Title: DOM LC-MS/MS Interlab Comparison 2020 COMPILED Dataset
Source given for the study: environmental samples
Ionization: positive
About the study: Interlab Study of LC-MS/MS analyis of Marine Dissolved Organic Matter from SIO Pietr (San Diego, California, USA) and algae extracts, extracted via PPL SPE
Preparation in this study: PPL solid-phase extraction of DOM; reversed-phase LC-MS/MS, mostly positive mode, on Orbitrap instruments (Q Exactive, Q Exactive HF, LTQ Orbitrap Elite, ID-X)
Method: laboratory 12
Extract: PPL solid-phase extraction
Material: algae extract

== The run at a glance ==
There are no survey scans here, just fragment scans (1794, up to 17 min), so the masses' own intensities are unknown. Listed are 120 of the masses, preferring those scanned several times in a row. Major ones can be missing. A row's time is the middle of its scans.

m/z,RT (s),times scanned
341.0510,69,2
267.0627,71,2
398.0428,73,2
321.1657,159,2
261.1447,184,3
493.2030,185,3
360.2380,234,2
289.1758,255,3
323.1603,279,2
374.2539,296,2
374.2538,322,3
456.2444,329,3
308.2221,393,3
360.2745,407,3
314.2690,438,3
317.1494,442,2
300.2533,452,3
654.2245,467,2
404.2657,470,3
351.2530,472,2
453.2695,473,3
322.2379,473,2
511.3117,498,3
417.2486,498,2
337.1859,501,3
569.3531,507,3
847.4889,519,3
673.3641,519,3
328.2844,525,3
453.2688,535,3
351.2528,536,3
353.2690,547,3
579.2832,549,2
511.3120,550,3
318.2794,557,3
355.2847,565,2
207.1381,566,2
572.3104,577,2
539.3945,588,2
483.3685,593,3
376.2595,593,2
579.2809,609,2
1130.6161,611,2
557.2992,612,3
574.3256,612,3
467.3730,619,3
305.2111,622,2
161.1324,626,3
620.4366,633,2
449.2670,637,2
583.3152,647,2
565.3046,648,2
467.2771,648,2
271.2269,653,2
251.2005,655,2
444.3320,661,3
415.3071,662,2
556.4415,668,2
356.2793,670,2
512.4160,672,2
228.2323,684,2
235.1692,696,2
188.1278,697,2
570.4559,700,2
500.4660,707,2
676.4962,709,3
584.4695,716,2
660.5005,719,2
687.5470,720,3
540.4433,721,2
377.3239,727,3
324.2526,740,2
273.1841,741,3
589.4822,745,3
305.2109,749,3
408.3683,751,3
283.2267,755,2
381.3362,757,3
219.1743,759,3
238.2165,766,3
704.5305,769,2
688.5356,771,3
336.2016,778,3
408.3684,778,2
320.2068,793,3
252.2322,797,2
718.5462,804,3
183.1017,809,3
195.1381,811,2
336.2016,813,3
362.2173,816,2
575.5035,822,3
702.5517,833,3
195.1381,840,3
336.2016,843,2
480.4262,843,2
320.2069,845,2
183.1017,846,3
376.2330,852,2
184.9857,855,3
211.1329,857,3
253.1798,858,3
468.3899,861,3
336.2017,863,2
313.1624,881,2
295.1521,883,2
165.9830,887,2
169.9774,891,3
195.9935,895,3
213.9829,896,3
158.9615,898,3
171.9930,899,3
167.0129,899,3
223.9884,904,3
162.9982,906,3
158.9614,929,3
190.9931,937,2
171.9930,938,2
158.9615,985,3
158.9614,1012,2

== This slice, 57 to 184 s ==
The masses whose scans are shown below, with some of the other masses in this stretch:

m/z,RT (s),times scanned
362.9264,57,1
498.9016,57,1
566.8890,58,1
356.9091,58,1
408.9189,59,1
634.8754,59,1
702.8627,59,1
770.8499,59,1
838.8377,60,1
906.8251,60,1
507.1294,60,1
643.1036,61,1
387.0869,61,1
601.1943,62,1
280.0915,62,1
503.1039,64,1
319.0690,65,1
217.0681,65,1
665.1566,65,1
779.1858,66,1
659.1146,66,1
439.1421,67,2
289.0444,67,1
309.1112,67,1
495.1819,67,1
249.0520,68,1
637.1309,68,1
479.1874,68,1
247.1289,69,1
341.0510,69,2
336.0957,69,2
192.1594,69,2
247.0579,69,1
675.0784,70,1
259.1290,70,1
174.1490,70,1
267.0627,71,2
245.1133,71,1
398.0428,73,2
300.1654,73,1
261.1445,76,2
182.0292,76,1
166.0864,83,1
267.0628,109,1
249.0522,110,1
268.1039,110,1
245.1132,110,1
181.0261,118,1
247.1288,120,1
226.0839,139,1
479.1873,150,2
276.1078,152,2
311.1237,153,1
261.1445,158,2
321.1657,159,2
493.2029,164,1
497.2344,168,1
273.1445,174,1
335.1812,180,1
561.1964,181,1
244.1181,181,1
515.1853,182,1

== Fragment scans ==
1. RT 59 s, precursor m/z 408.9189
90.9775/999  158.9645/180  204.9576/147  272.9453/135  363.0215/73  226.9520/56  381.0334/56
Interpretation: Likely inorganic or metal-containing ion. Confidence 0.80.

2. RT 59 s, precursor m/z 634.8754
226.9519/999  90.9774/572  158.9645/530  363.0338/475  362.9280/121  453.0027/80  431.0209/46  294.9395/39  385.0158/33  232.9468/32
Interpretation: Likely salt cluster ion. Confidence 0.80.

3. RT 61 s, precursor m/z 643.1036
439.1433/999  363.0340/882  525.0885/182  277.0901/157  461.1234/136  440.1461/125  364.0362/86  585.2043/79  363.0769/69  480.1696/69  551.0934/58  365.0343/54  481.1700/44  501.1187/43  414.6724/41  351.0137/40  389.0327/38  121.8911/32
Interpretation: Ranked ion formulas (unconfirmed): C20H29N4O16P2+, score 0.29.

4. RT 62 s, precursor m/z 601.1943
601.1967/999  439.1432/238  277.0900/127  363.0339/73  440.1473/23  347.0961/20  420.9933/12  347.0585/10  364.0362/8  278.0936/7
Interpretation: The ion is C21H38NaO18+.

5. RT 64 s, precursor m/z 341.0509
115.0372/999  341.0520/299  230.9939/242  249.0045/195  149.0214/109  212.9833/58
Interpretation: [M+Na]+ of C9H18O10S; a weak lead is O=S(=O)(O)CC1OC(OCC(O)CO)C(O)C(O)C1O or something close to it. Confidence 0.62.
Annotated peaks: m/z 341.0520 C9H18NaO10S+ (precursor); m/z 115.0372 C3H8NaO3+

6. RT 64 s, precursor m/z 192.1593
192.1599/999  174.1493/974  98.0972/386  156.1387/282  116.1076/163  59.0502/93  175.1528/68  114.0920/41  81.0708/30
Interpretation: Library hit: Triisopropanolamine; C9H21NO3; [M+H]+; CC(O)CN(CC(C)O)CC(C)O. A positional isomer or stereoisomer could give the same spectrum.
Annotated peaks: m/z 192.1599 C9H22NO3+ (precursor); m/z 174.1493 C9H20NO2+ (loss of H2O); m/z 156.1387 C9H18NO+ (loss of 2 H2O); m/z 116.1076 C6H14NO+ (loss of C3H8O2); m/z 114.0920 C6H12NO+; m/z 98.0972 C6H12N+; m/z 81.0708 C6H9+; m/z 59.0502 C3H7O+

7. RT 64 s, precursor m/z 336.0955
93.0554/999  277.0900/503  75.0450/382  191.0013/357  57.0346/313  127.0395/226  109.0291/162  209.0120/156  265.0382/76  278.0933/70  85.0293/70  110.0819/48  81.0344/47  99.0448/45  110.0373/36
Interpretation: Elutes with scan 5, and the two masses fit one molecule, C9H18O10S, as [M+Na]+ there and [M+NH4]+ here. [M+NH4]+ of C9H18O10S; a weak lead is O=S(=O)(O)CC1OC(OCC(O)CO)C(O)C(O)C1O or something close to it. Confidence 0.51.
Annotated peaks: m/z 209.0120 C6H9O6S+; m/z 191.0013 C6H7O5S+; m/z 127.0395 C6H7O3+; m/z 109.0291 C6H5O2+; m/z 99.0448 C5H7O2+; m/z 93.0554 C3H9O3+; m/z 85.0293 C4H5O2+; m/z 81.0344 C5H5O+; m/z 75.0450 C3H7O2+; m/z 57.0346 C3H5O+

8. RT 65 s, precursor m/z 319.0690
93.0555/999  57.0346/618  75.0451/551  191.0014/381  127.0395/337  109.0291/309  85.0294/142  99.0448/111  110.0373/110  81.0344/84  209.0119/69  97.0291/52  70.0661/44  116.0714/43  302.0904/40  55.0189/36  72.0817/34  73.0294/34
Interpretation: Elutes with scan 5, and the two masses fit one molecule, C9H18O10S, as [M+Na]+ there and [M+H]+ here. [M+H]+ of C9H18O10S; a weak lead is O=S(=O)(O)CC1OC(OCC(O)CO)C(O)C(O)C1O or something close to it. Confidence 0.52.
Possible structures for C9H18O10S [M+H]+ (probability): O=S(=O)(O)CC1OC(OCC(O)CO)C(O)C(O)C1O: 0.42; O=S(=O)(O)CC1OC(OC(CO)CO)C(O)C(O)C1O: 0.12; none of these: 0.46
Annotated peaks: m/z 209.0119 C6H9O6S+; m/z 191.0014 C6H7O5S+; m/z 127.0395 C6H7O3+; m/z 110.0373 C6H6O2+•; m/z 109.0291 C6H5O2+; m/z 99.0448 C5H7O2+; m/z 97.0291 C5H5O2+; m/z 93.0555 C3H9O3+; m/z 85.0294 C4H5O2+; m/z 81.0344 C5H5O+; m/z 75.0451 C3H7O2+; m/z 57.0346 C3H5O+

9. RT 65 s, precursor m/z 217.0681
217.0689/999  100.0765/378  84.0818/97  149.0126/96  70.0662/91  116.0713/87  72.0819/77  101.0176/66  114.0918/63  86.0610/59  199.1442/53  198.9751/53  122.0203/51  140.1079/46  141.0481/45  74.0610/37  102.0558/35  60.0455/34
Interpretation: Not annotated.

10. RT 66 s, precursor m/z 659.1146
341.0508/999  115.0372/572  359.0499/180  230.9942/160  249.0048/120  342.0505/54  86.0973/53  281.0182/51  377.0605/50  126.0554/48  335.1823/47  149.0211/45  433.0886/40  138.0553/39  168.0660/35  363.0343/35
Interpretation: Comes out with scan 5, and together they fit one molecule, C9H18O10S, as [M+Na]+ there and [2M+Na]+ here. The ion is then C18H36NaO20S2+.
Annotated peaks: m/z 377.0605 C11H21O10S2+; m/z 359.0499 C11H19O9S2+; m/z 281.0182 C5H13O11S+; m/z 115.0372 C3H8NaO3+

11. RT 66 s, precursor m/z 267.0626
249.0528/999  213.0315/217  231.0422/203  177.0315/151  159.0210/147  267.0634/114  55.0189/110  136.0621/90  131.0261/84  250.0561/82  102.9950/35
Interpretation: Ion C9H16O7P+, likely [M+H]+ of C9H15O7P; structure open.

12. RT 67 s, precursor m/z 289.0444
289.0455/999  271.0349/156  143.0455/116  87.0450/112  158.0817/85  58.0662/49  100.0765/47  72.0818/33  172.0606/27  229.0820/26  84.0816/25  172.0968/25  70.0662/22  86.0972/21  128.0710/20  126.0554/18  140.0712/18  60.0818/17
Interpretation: Elutes with scan 11, and the two masses fit one molecule, C9H15O7P, as [M+H]+ there and [M+Na]+ here. Without that clue: Ranked ion formulas (unconfirmed): C7H10N6O5P+, score 0.09. Losses from the precursor: H2O to 271.0349. Fragments with one fitting formula: 143.0455 C5H7N2O3+, 87.0450 C4H7O2+, 86.0972 C5H12N+, 84.0816 C5H10N+, 72.0818 C4H10N+, 70.0662 C4H8N+, 60.0818 C3H10N+, 58.0662 C3H8N+. Commonly read as 84.0816 (lysine or pipecolate immonium), though other structures fit.

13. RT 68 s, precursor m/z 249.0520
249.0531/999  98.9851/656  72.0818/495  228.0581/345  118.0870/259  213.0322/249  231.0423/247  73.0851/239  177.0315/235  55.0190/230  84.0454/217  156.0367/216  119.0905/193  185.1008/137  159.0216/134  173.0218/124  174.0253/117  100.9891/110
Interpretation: Ion formula probably C11H14KO4+. Another ion of the same compound would help confirm this.

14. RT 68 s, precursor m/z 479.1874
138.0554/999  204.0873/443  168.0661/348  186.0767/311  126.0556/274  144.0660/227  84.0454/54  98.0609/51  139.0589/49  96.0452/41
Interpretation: [M+H-H2O]+ of C19H32N2O13; probably (NAG)(NAM)-None, CC(=O)NC1C(OC2C(CO)OC(O)C(NC(C)=O)C2OC(C)C(=O)O)OC(CO)C(O)C1O or a near isomer. Confidence 0.82.
Possible structures (probability): (NAG)(NAM)-None, CC(=O)NC1C(OC2C(CO)OC(O)C(NC(C)=O)C2OC(C)C(=O)O)OC(CO)C(O)C1O as [M+H-H2O]+: 0.48; (NAG)(anNAM)-None, CC(=O)NC1C(OC2C3COC(O3)C(NC(C)=O)C2OC(C)C(=O)O)OC(CO)C(O)C1O as [M+H]+: 0.07; beta-MurNAc-(1->4)-GlcpNAc, CC(=O)NC1C(O)OC(CO)C(OC2OC(CO)C(O)C(OC(C)C(=O)O)C2NC(C)=O)C1O as [M+H-H2O]+: 0.07; CC(=O)NC1C(OC(=O)C(C)OC2C(O)C(CO)OC(O)C2NC(C)=O)OC(CO)C(O)C1O as [M+H-H2O]+: 0.03; none of these: 0.35
Annotated peaks: m/z 204.0873 C8H14NO5+; m/z 186.0767 C8H12NO4+; m/z 168.0661 C8H10NO3+; m/z 144.0660 C6H10NO3+; m/z 138.0554 C7H8NO2+; m/z 126.0556 C6H8NO2+; m/z 98.0609 C5H8NO+; m/z 96.0452 C5H6NO+; m/z 84.0454 C4H6NO+

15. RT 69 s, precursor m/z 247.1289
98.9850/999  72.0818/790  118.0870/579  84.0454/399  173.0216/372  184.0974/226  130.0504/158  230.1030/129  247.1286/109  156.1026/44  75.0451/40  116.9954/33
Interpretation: Ion C10H19N2O5+, likely [M+H]+ of C10H18N2O5; structure open. Confidence 0.99.
Possible structures for C10H18N2O5 [M+H]+ (probability): gamma-glutamylvaline, CC(C)C(NC(=O)CCC(N)C(=O)O)C(=O)O: 0.23; 2-amino-5-[[(1S)-1-carboxybutyl]amino]-5-oxopentanoic acid, CCCC(NC(=O)CCC(N)C(=O)O)C(=O)O: 0.09; none of these: 0.68
Annotated peaks: m/z 247.1286 C10H19N2O5+ (precursor); m/z 230.1030 C10H16NO5+ (loss of NH3); m/z 184.0974 C9H14NO3+ (loss of CH5NO2); m/z 156.1026 C8H14NO2+ (loss of C2H5NO3); m/z 130.0504 C5H8NO3+; m/z 118.0870 C5H12NO2+; m/z 84.0454 C4H6NO+; m/z 75.0451 C3H7O2+; m/z 72.0818 C4H10N+

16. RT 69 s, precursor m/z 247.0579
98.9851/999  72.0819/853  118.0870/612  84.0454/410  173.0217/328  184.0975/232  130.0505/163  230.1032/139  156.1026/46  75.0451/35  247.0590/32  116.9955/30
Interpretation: [M+H]+ of C6H15O8P; a weak lead is glycero-3-phospho-(1'-glycerol), O=P(O)(OCC(O)CO)OCC(O)CO or something close to it. Much of the strong signal is not assigned to this ion.

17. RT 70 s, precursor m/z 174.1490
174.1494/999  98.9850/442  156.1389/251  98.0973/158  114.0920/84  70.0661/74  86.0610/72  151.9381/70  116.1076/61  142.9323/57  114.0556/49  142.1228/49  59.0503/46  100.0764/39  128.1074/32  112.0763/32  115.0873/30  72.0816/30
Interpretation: Elutes with scan 6, and the two masses fit one molecule, C9H21NO3, as [M+H]+ there and [M+H-H2O]+ here. So this ion is probably C9H20NO2+.
Possible structures for C9H21NO3 [M+H-H2O]+ (probability): Triisopropanolamine, CC(O)CN(CC(C)O)CC(C)O: 0.28; none of these: 0.72
Annotated peaks: m/z 174.1494 C9H20NO2+ (precursor); m/z 156.1389 C9H18NO+ (loss of H2O); m/z 142.1228 C8H16NO+ (loss of CH4O); m/z 128.1074 C7H14NO+ (loss of C2H6O); m/z 116.1076 C6H14NO+ (loss of C3H6O); m/z 114.0920 C6H12NO+ (loss of C3H8O); m/z 112.0763 C6H10NO+; m/z 100.0764 C5H10NO+ (loss of C4H10O); m/z 98.0973 C6H12N+ (loss of C3H8O2); m/z 86.0610 C4H8NO+ (loss of C5H12O); m/z 72.0816 C4H10N+; m/z 70.0661 C4H8N+; m/z 59.0503 C3H7O+

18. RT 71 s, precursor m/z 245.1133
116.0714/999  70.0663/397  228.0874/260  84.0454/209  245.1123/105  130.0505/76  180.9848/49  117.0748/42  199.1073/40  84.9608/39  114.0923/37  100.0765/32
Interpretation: Tentatively gamma-Glutamylproline, NC(CCC(=O)N1CCCC1C(=O)O)C(=O)O (C10H16N2O5, [M+H]+). Confidence 0.60.
Possible structures for C10H16N2O5 [M+H]+ (probability): gamma-Glutamylproline, NC(CCC(=O)N1CCCC1C(=O)O)C(=O)O: 0.60; Glu-Pro, NC(CCC(=O)O)C(=O)N1CCCC1C(=O)O: 0.04; none of these: 0.36
Annotated peaks: m/z 245.1123 C10H17N2O5+ (precursor); m/z 228.0874 C10H14NO5+ (loss of NH3); m/z 130.0505 C5H8NO3+; m/z 116.0714 C5H10NO2+; m/z 84.0454 C4H6NO+; m/z 70.0663 C4H8N+

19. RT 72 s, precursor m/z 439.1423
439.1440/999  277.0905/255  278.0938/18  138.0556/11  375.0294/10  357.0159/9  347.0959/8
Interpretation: Ion C15H28NaO13+, likely [M+Na]+ of C15H28O13; structure open. Confidence 0.86. Class: Glycerolipids.
Annotated peaks: m/z 439.1440 C15H28NaO13+ (precursor); m/z 277.0905 C9H18NaO8+

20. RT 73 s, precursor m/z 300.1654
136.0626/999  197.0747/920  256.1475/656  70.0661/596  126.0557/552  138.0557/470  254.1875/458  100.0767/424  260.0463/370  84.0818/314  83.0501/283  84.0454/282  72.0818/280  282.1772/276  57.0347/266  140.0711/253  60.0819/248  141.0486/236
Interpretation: Fragments with one fitting formula: 138.0557 C7H8NO2+, 126.0557 C6H8NO2+, 100.0767 C5H10NO+, 84.0818 C5H10N+, 84.0454 C4H6NO+, 83.0501 C5H7O+, 72.0818 C4H10N+, 70.0661 C4H8N+. Commonly read as 84.0818 (lysine or pipecolate immonium), 84.0454 (glutamate or glutamine fragment), 70.0661 (proline immonium), though other structures fit.

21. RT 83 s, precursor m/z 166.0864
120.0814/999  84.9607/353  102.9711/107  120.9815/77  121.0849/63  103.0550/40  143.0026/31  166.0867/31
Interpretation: Likely Phenylalanine, NC(Cc1ccccc1)C(=O)O (C9H11NO2, [M+H]+). Confidence 0.82.
Possible structures for C9H11NO2 [M+H]+ (probability): Phenylalanine, NC(Cc1ccccc1)C(=O)O: 0.82; none of these: 0.18
Annotated peaks: m/z 166.0867 C9H12NO2+ (precursor); m/z 120.0814 C8H10N+ phenylalanine immonium

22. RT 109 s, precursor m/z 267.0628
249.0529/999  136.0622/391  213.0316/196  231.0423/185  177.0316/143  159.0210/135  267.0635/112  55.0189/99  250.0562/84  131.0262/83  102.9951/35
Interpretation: Ion C9H16O7P+, likely [M+H]+ of C9H15O7P; structure open. Confidence 0.85. Class: Carboxylic acids and derivatives.
Possible structures for C9H15O7P [M+H]+ (probability): 3-[bis(2-carboxyethyl)phosphoryl]propanoic acid, O=C(O)CCP(=O)(CCC(=O)O)CCC(=O)O: 0.33; none of these: 0.67
Annotated peaks: m/z 267.0635 C9H16O7P+ (precursor); m/z 249.0529 C9H14O6P+ (loss of H2O); m/z 231.0423 C9H12O5P+ (loss of 2 H2O); m/z 213.0316 C9H10O4P+ (loss of 3 H2O); m/z 177.0316 C6H10O4P+ (loss of C3H6O3); m/z 159.0210 C6H8O3P+; m/z 55.0189 C3H3O+

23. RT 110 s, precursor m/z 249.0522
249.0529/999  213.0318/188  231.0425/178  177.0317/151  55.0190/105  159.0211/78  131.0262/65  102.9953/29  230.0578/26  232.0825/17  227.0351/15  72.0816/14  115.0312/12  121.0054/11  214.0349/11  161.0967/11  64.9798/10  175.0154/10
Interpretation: Appears at about the same time as scan 22, and together they fit one molecule, C9H15O7P, as [M+H]+ there and [M+H-H2O]+ here. Without that clue: Likely calcium adduct ion: CaC7H15NO6+. Confidence 0.61.

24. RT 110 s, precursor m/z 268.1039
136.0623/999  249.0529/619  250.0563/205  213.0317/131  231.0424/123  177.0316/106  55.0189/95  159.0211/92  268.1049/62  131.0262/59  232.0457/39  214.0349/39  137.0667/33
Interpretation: [M+H]+ of C10H13N5O4; a weak lead is Adenosine, Nc1ncnc2c1ncn2C1OC(CO)C(O)C1O or something close to it. Confidence 0.60.
Possible structures for C10H13N5O4 [M+H]+ (probability): Adenosine, Nc1ncnc2c1ncn2C1OC(CO)C(O)C1O: 0.39; 2-(hydroxymethyl)-5-(2-imino-1H-purin-9-yl)oxolane-3,4-diol, N=c1nc2c(c[nH]1)ncn2C1OC(CO)C(O)C1O: 0.09; 2-(6-aminopurin-9-yl)oxane-3,4,5-triol, Nc1ncnc2c1ncn2C1OCC(O)C(O)C1O: 0.05; none of these: 0.47
Annotated peaks: m/z 268.1049 C10H14N5O4+ (precursor); m/z 177.0316 C8H5N2O3+ (loss of C2H9N3O); m/z 136.0623 C5H6N5+; m/z 55.0189 C3H3O+

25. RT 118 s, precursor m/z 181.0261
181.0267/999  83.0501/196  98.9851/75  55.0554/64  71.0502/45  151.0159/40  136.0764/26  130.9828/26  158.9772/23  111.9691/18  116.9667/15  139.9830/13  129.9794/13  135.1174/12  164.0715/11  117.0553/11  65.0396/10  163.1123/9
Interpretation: Ion formula probably C5H10O5P+. Confidence 0.63.
Annotated peaks: m/z 181.0267 C5H10O5P+ (precursor); m/z 151.0159 C4H8O4P+ (loss of CH2O); m/z 98.9851 H4O4P+ (loss of C5H6O); m/z 83.0501 C5H7O+ (loss of H3PO4); m/z 71.0502 C4H7O+; m/z 65.0396 C5H5+; m/z 55.0554 C4H7+

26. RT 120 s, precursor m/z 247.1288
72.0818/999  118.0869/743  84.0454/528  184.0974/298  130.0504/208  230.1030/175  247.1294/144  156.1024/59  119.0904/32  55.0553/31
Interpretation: Likely gamma-glutamylvaline, CC(C)C(NC(=O)CCC(N)C(=O)O)C(=O)O (C10H18N2O5, [M+H]+). Confidence 0.71.
Possible structures for C10H18N2O5 [M+H]+ (probability): gamma-glutamylvaline, CC(C)C(NC(=O)CCC(N)C(=O)O)C(=O)O: 0.71; 2-amino-5-[[(1S)-1-carboxybutyl]amino]-5-oxopentanoic acid, CCCC(NC(=O)CCC(N)C(=O)O)C(=O)O: 0.04; none of these: 0.25
Annotated peaks: m/z 247.1294 C10H19N2O5+ (precursor); m/z 230.1030 C10H16NO5+ (loss of NH3); m/z 184.0974 C9H14NO3+ (loss of CH5NO2); m/z 156.1024 C8H14NO2+ (loss of C2H5NO3); m/z 130.0504 C5H8NO3+; m/z 118.0869 C5H12NO2+; m/z 84.0454 C4H6NO+; m/z 72.0818 C4H10N+ valine immonium

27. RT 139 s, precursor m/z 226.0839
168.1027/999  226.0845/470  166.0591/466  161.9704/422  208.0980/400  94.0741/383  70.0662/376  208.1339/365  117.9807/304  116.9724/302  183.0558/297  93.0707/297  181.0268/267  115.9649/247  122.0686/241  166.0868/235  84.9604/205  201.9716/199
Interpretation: Ion formula probably C12H13NNaO2+. Another ion of the same compound would help confirm this.

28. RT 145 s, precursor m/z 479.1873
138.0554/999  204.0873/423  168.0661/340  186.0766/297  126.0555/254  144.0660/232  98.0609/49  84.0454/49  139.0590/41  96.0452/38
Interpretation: [M+H-H2O]+ of C19H32N2O13; probably (NAG)(NAM)-None, CC(=O)NC1C(OC2C(CO)OC(O)C(NC(C)=O)C2OC(C)C(=O)O)OC(CO)C(O)C1O or a near isomer. Confidence 0.82.
Possible structures (probability): (NAG)(NAM)-None, CC(=O)NC1C(OC2C(CO)OC(O)C(NC(C)=O)C2OC(C)C(=O)O)OC(CO)C(O)C1O as [M+H-H2O]+: 0.48; (NAG)(anNAM)-None, CC(=O)NC1C(OC2C3COC(O3)C(NC(C)=O)C2OC(C)C(=O)O)OC(CO)C(O)C1O as [M+H]+: 0.07; beta-MurNAc-(1->4)-GlcpNAc, CC(=O)NC1C(O)OC(CO)C(OC2OC(CO)C(O)C(OC(C)C(=O)O)C2NC(C)=O)C1O as [M+H-H2O]+: 0.07; CC(=O)NC1C(OC(=O)C(C)OC2C(O)C(CO)OC(O)C2NC(C)=O)OC(CO)C(O)C1O as [M+H-H2O]+: 0.03; none of these: 0.35
Annotated peaks: m/z 204.0873 C8H14NO5+; m/z 186.0766 C8H12NO4+; m/z 168.0661 C8H10NO3+; m/z 144.0660 C6H10NO3+; m/z 138.0554 C7H8NO2+; m/z 126.0555 C6H8NO2+; m/z 98.0609 C5H8NO+; m/z 84.0454 C4H6NO+

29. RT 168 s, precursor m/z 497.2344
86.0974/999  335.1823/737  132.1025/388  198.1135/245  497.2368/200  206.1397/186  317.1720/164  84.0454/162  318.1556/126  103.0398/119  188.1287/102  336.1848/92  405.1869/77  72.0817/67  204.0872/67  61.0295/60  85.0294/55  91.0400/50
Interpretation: Ion C20H37N2O12+, likely [M+H]+ of C20H36N2O12; structure open. Confidence 0.86.
Annotated peaks: m/z 497.2368 C20H37N2O12+ (precursor); m/z 335.1823 C14H27N2O7+; m/z 318.1556 C14H24NO7+; m/z 317.1720 C14H25N2O6+; m/z 206.1397 C9H20NO4+; m/z 204.0872 C8H14NO5+; m/z 198.1135 C10H16NO3+; m/z 188.1287 C9H18NO3+; m/z 132.1025 C6H14NO2+; m/z 103.0398 C4H7O3+; m/z 91.0400 C3H7O3+; m/z 86.0974 C5H12N+; m/z 85.0294 C4H5O2+; m/z 84.0454 C4H6NO+; m/z 72.0817 C4H10N+; m/z 61.0295 C2H5O2+

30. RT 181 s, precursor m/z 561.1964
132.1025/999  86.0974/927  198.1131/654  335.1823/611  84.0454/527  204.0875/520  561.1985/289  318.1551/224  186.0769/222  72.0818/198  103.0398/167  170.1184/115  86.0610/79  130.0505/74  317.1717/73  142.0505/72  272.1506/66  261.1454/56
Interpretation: Ion formula probably C20H37N2O14S+. Confidence 0.53.
Annotated peaks: m/z 561.1985 C20H37N2O14S+ (precursor); m/z 318.1551 C18H24NO2S+; m/z 272.1506 C13H22NO5+; m/z 261.1454 C11H21N2O5+; m/z 204.0875 C8H14NO5+; m/z 198.1131 C10H16NO3+; m/z 186.0769 C8H12NO4+; m/z 170.1184 C9H16NO2+; m/z 142.0505 C6H8NO3+; m/z 132.1025 C6H14NO2+; m/z 130.0505 C5H8NO3+; m/z 103.0398 C4H7O3+; m/z 86.0974 C5H12N+; m/z 86.0610 C4H8NO+; m/z 84.0454 C4H6NO+; m/z 72.0818 C4H10N+

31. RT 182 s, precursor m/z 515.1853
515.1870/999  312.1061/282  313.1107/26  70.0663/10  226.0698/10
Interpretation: Ion C20H32N2NaO12+, likely [M+Na]+ of C20H32N2O12; structure open. Confidence 0.85. Class: Organooxygen compounds. Another ion of the same compound would help confirm this.
Annotated peaks: m/z 515.1870 C20H32N2NaO12+ (precursor); m/z 312.1061 C12H19NNaO7+

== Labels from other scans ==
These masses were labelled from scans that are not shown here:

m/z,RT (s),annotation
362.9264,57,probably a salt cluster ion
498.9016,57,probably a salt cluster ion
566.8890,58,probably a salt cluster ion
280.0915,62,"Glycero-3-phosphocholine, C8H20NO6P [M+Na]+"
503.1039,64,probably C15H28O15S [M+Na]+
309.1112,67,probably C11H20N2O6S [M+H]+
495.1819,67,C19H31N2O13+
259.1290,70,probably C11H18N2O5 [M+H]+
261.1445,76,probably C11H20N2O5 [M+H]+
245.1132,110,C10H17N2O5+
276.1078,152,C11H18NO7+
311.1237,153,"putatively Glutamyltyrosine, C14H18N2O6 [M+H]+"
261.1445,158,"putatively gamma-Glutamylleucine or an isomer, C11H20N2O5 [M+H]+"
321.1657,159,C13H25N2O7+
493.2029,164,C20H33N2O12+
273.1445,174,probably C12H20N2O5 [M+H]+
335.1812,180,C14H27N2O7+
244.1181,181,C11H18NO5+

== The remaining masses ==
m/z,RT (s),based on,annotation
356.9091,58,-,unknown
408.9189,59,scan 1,probably an inorganic or metal-containing ion
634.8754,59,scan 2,probably a salt cluster ion
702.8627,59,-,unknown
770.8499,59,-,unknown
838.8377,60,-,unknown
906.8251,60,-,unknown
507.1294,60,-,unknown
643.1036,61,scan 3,unknown
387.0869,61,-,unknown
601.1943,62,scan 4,probably C21H38NaO18+
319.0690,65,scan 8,"tentatively O=S(=O)(O)CC1OC(OCC(O)CO)C(O)C(O)C1O or an isomer, C9H18O10S [M+H]+"
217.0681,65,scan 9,unknown
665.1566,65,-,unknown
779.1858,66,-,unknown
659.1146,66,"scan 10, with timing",probably [2M+Na]+ of the molecule that gives 319.0690 (tentatively O=S(=O)(O)CC1OC(OCC(O)CO)C(O)C(O)C1O or an isomer)
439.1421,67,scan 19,probably C15H28O13 [M+Na]+
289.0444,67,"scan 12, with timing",probably [M+Na]+ of the molecule that gives 267.0627 (C9H15O7P)
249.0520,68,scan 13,tentatively C11H14KO4+
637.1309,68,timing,probably [2M+H]+ of the molecule that gives 319.0690 (tentatively O=S(=O)(O)CC1OC(OCC(O)CO)C(O)C(O)C1O or an isomer)
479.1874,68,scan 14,"likely (NAG)(NAM)-None or an isomer, C19H32N2O13 [M+H-H2O]+"
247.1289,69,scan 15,probably C10H18N2O5 [M+H]+
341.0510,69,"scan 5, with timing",probably [M+Na]+ of the molecule that gives 319.0690 (tentatively O=S(=O)(O)CC1OC(OCC(O)CO)C(O)C(O)C1O or an isomer)
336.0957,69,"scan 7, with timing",probably [M+NH4]+ of the molecule that gives 319.0690 (tentatively O=S(=O)(O)CC1OC(OCC(O)CO)C(O)C(O)C1O or an isomer)
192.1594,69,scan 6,"putatively Triisopropanolamine, C9H21NO3 [M+H]+, usually a lab contaminant"
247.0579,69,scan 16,"tentatively glycero-3-phospho-(1'-glycerol) or an isomer, C6H15O8P [M+H]+ (the spectrum may be mixed)"
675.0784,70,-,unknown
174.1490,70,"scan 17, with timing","probably [M+H-H2O]+ of the molecule that gives 192.1594 (putatively Triisopropanolamine), usually a lab contaminant"
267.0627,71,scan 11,probably C9H15O7P [M+H]+
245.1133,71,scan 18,"tentatively gamma-Glutamylproline, C10H16N2O5 [M+H]+"
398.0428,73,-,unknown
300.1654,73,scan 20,unknown
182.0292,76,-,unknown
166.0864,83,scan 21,"likely Phenylalanine, C9H11NO2 [M+H]+"
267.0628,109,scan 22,probably C9H15O7P [M+H]+
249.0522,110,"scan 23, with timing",probably [M+H-H2O]+ of the molecule that gives 267.0628 (C9H15O7P)
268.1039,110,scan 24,"tentatively Adenosine or an isomer, C10H13N5O4 [M+H]+"
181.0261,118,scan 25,tentatively C5H10O5P+
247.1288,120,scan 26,"likely gamma-glutamylvaline, C10H18N2O5 [M+H]+"
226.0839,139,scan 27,tentatively C12H13NNaO2+
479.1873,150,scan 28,"likely (NAG)(NAM)-None or an isomer, C19H32N2O13 [M+H-H2O]+"
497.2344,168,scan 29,probably C20H36N2O12 [M+H]+
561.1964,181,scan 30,tentatively C20H37N2O14S+
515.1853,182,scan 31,probably C20H32N2O12 [M+Na]+

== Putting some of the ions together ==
- At 65 s, 5 masses probably come from one molecule, tentatively O=S(=O)(O)CC1OC(OCC(O)CO)C(O)C(O)C1O or an isomer (C9H18O10S): 319.0690 [M+H]+, 341.0510 [M+Na]+, 336.0957 [M+NH4]+, 637.1309 [2M+H]+ and 659.1146 [2M+Na]+.
- At 69 s, 2 masses probably come from one molecule, putatively Triisopropanolamine (C9H21NO3), usually a lab contaminant: 192.1594 [M+H]+ and 174.1490 [M+H-H2O]+.
- At 71 s, 2 masses probably come from one molecule, C9H15O7P: 267.0627 [M+H]+ and 289.0444 [M+Na]+.
- At 109 s, 2 masses probably come from one molecule, C9H15O7P: 267.0628 [M+H]+ and 249.0522 [M+H-H2O]+.